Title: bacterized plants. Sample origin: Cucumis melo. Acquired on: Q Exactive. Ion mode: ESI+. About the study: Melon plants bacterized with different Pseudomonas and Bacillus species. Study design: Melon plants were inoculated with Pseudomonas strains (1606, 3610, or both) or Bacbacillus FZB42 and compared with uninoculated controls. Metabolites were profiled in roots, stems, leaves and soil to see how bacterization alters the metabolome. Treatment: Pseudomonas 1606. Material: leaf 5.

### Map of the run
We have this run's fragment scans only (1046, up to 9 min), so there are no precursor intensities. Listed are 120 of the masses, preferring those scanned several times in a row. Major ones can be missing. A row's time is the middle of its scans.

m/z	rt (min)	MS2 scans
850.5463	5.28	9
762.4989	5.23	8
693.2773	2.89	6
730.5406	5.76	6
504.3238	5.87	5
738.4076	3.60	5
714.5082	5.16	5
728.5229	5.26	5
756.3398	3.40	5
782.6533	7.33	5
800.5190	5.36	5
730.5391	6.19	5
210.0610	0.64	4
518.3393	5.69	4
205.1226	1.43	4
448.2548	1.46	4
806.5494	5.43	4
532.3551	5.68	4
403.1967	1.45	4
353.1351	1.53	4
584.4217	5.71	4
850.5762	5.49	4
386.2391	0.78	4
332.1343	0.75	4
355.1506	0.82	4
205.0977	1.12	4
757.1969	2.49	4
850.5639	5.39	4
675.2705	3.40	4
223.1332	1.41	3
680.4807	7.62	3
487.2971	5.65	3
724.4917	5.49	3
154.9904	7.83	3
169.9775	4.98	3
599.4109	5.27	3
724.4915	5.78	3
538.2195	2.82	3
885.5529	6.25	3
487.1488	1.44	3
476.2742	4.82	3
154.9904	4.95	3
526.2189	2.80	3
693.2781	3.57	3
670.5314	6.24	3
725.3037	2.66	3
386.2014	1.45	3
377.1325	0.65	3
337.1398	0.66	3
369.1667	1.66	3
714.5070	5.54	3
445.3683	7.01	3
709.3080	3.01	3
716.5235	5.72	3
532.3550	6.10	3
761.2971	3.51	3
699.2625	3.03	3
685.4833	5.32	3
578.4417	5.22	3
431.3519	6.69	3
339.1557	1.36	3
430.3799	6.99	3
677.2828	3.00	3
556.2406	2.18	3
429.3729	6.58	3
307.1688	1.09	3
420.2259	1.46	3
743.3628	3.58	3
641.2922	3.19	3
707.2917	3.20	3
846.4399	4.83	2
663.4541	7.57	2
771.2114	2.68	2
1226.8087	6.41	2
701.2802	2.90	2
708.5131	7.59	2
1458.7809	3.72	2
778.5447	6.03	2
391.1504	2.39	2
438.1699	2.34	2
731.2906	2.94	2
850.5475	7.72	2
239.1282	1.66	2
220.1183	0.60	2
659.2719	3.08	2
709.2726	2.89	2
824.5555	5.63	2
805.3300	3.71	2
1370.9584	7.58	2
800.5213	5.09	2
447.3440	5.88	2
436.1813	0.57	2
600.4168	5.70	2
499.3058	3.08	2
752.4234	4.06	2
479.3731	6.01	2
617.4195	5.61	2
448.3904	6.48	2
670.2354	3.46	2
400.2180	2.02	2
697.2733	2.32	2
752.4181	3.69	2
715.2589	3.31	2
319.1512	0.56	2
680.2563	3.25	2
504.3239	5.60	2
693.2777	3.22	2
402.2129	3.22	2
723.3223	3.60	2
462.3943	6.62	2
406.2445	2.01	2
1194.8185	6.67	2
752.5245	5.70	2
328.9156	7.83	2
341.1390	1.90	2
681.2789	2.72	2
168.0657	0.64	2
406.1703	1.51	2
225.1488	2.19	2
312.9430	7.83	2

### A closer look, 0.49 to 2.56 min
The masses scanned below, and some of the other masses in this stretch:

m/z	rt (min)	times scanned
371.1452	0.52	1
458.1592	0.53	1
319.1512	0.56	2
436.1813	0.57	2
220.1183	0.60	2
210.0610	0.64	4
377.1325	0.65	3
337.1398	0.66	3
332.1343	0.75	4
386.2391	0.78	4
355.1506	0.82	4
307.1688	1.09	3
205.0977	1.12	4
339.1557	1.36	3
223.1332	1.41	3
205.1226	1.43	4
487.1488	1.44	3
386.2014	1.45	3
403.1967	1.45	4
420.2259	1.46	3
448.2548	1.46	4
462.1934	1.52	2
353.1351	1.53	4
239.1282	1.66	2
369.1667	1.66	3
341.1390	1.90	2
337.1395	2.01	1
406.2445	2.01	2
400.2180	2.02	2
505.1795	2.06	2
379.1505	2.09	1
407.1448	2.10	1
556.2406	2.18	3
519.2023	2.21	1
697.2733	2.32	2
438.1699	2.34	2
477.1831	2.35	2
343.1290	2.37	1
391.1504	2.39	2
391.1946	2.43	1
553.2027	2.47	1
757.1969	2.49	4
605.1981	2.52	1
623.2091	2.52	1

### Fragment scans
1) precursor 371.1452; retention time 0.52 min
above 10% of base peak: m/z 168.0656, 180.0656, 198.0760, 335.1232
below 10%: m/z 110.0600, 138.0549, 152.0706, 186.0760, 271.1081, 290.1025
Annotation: Ion C16H23N2O8+, likely [M+H]+ of C16H22N2O8; structure open.
Peak assignments: 335.1232 C16H19N2O6+ (2 H2O lost) | 198.0760 C9H12NO4+ | 186.0760 C8H12NO4+ | 180.0656 C9H10NO3+ | 168.0656 C8H10NO3+ | 152.0706 C8H10NO2+ | 138.0549 C7H8NO2+ | 110.0600 C6H8NO+

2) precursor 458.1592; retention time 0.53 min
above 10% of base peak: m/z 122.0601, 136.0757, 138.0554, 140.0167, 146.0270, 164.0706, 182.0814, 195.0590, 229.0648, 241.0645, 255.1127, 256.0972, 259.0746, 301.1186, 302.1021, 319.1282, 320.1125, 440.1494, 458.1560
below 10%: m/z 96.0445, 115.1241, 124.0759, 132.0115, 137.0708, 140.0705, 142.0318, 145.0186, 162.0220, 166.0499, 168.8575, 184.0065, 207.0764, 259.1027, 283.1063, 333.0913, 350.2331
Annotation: Ion C19H28N3O8S+, likely [M+H]+ of C19H27N3O8S; structure open.
Peak assignments: 458.1560 C19H28N3O8S+ (precursor) | 440.1494 C19H26N3O7S+ (H2O lost) | 333.0913 C16H17N2O4S+ | 319.1282 C16H19N2O5+ | 301.1186 C16H17N2O4+ | 255.1127 C15H15N2O2+ | 207.0764 C10H11N2O3+ | 195.0590 C9H11N2OS+ | 184.0065 C7H6NO3S+ | 182.0814 C9H12NO3+ | 166.0499 C8H8NO3+ | 164.0706 C9H10NO2+ | 162.0220 C5H8NO3S+ | 146.0270 C5H8NO2S+ | 142.0318 C6H8NOS+ | 140.0705 C7H10NO2+ | 140.0167 C6H6NOS+ | 138.0554 C7H8NO2+ | 137.0708 C7H9N2O+ | 136.0757 C8H10NO+ | 132.0115 C4H6NO2S+ | 124.0759 C7H10NO+ | 122.0601 C7H8NO+ | 96.0445 C5H6NO+

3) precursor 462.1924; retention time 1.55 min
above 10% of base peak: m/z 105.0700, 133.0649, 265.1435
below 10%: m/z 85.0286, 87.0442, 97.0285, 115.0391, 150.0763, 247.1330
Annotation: Fragments with one fitting formula: 115.0391 C5H7O3+, 105.0700 C8H9+, 97.0285 C5H5O2+. Ranked ion formulas (unconfirmed): C27H28NO6+, score 0.49.

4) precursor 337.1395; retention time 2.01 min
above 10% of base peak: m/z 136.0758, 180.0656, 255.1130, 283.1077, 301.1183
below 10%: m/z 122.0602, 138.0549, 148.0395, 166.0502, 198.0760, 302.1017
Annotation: Ion formula C16H21N2O6+; adduct and structure open. This scan alone may not settle the call.
Peak assignments: 302.1017 C16H16NO5+ (H2O + NH3 lost) | 301.1183 C16H17N2O4+ (2 H2O lost) | 283.1077 C16H15N2O3+ (3 H2O lost) | 255.1130 C15H15N2O2+ | 198.0760 C9H12NO4+ | 180.0656 C9H10NO3+ | 166.0502 C8H8NO3+ | 148.0395 C8H6NO2+ | 138.0549 C7H8NO2+ | 136.0758 C8H10NO+ | 122.0602 C7H8NO+

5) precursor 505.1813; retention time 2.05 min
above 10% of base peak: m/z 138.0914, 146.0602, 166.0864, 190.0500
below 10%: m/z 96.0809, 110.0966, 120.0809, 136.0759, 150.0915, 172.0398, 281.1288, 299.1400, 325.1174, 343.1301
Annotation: Fragments with one fitting formula: 150.0915 C9H12NO+, 138.0914 C8H12NO+, 136.0759 C8H10NO+, 110.0966 C7H12N+. Ranked ion formulas (unconfirmed): C24H29N2O10+, score 0.19.

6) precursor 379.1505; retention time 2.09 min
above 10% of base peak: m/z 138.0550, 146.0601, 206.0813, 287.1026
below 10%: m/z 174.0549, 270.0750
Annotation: Best ion formula, uncertain: C18H23N2O7+.
Peak assignments: 287.1026 C15H15N2O4+ (C3H8O3 lost) | 206.0813 C11H12NO3+ | 174.0549 C10H8NO2+ | 146.0601 C9H8NO+ | 138.0550 C7H8NO2+

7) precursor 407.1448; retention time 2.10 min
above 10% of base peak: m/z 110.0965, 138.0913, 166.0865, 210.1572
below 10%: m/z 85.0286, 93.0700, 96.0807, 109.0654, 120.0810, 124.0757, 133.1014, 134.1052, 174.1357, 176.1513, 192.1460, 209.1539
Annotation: Ranked ion formulas (unconfirmed): C19H23N2O8+, score 0.60. The first would be C19H22N2O8 as [M+H]+. Assuming C19H23N2O8+: assigned ions: 166.0865 C9H12NO2+, 138.0913 C8H12NO+, 133.1014 C10H13+, 120.0810 C8H10N+, 110.0965 C7H12N+, 96.0807 C6H10N+.

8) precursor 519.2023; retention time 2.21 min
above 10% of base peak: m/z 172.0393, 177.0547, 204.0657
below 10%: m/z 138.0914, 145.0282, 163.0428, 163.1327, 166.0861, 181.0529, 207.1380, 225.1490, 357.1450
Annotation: Not annotated.

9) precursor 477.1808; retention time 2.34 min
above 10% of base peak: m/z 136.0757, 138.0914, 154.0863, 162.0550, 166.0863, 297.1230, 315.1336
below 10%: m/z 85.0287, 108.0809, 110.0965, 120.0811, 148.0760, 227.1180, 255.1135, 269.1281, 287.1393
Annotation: Fragments with one fitting formula: 154.0863 C8H12NO2+, 138.0914 C8H12NO+, 136.0757 C8H10NO+, 108.0809 C7H10N+. Often a marker: 136.0757 (tyrosine immonium); isomers are possible. Ranked ion formulas (unconfirmed): C30H25N2O4+, score 0.49.

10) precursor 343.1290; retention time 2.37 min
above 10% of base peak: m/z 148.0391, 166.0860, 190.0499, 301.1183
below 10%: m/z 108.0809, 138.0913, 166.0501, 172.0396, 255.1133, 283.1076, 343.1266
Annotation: Best ion formula, uncertain: C18H19N2O5+.
Peak assignments: 343.1266 C18H19N2O5+ (precursor) | 301.1183 C16H17N2O4+ (C2H2O lost) | 283.1076 C16H15N2O3+ (C2H4O2 lost) | 255.1133 C15H15N2O2+ (C3H4O3 lost) | 190.0499 C10H8NO3+ | 172.0396 C10H6NO2+ | 166.0860 C9H12NO2+ | 166.0501 C8H8NO3+ | 148.0391 C8H6NO2+ | 138.0913 C8H12NO+ | 108.0809 C7H10N+

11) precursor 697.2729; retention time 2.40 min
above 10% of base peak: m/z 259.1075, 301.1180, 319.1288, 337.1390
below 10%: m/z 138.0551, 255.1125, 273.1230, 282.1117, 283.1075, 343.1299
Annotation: Ranked ion formulas (unconfirmed): C37H42N2NaO10+, score 0.21.

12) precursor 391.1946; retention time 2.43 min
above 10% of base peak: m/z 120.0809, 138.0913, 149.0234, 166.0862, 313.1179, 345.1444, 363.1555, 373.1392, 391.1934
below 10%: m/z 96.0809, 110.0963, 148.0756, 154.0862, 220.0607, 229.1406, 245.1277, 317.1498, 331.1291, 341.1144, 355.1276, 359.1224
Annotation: Fragments with one fitting formula: 138.0913 C8H12NO+, 120.0809 C8H10N+, 110.0963 C7H12N+. Often a marker: 120.0809 (phenylalanine immonium); isomers are possible.

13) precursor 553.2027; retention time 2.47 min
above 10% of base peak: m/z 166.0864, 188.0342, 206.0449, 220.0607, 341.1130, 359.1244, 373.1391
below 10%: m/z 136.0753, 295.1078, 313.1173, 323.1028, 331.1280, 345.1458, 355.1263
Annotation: Neutral losses: C6H12O6 to 373.1391. Ranked ion formulas (unconfirmed): C25H33N2O12+, score 0.21.

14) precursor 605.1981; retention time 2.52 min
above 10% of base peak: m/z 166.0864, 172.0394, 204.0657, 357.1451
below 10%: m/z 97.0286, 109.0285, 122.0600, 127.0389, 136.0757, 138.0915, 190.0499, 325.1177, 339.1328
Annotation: Fragments with one fitting formula: 136.0757 C8H10NO+, 127.0389 C6H7O3+, 122.0600 C7H8NO+, 109.0285 C6H5O2+. Ranked ion formulas (unconfirmed): C28H33N2O13+, score 0.43.

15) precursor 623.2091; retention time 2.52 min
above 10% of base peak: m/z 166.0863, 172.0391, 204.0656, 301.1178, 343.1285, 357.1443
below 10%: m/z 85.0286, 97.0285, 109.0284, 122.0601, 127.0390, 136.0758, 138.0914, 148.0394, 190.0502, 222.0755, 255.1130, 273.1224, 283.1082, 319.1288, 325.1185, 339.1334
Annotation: Ranked ion formulas (unconfirmed): C28H35N2O14+, score 0.53. Assuming C28H35N2O14+: assigned ions: 357.1443 C19H21N2O5+, 343.1285 C18H19N2O5+, 339.1334 C19H19N2O4+, 325.1185 C18H17N2O4+, 301.1178 C16H17N2O4+, 283.1082 C16H15N2O3+, 273.1224 C15H17N2O3+, 255.1130 C15H15N2O2+, 222.0755 C11H12NO4+, 204.0656 C11H10NO3+, 190.0502 C10H8NO3+, 172.0391 C10H6NO2+, 166.0863 C9H12NO2+, 148.0394 C8H6NO2+, 136.0758 C8H10NO+, 127.0390 C6H7O3+, 122.0601 C7H8NO+, 109.0284 C6H5O2+.

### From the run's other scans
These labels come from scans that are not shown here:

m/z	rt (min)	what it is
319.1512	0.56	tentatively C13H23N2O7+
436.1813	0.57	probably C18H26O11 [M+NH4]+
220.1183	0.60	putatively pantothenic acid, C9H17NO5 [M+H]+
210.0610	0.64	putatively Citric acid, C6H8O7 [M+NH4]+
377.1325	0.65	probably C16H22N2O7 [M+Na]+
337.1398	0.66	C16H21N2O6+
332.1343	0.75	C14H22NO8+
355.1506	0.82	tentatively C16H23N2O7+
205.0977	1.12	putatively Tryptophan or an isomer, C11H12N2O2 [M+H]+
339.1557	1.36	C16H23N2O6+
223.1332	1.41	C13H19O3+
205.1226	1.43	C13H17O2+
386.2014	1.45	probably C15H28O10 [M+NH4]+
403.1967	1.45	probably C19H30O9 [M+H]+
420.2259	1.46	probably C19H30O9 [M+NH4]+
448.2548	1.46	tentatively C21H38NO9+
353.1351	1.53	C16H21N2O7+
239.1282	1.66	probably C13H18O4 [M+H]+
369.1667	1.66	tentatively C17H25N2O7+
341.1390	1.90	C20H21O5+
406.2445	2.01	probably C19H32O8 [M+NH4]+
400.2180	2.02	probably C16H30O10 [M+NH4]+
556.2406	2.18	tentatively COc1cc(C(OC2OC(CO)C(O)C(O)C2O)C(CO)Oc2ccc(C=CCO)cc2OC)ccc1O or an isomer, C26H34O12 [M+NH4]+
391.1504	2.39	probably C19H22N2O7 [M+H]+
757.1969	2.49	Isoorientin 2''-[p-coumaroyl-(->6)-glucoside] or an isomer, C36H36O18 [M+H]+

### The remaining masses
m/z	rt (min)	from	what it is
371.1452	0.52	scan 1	probably C16H22N2O8 [M+H]+
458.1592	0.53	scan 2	probably C19H27N3O8S [M+H]+
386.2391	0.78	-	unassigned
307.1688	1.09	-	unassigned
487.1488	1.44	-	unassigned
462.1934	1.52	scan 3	unassigned
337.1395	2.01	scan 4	probably C16H21N2O6+
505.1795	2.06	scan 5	unassigned
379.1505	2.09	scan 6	tentatively C18H23N2O7+
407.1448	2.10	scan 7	unassigned
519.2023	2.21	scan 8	unassigned
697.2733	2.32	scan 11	unassigned
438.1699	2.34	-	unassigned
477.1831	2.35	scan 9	unassigned
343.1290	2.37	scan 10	tentatively C18H19N2O5+
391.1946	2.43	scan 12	unassigned
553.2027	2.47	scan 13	unassigned
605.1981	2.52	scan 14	unassigned
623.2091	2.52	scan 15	unassigned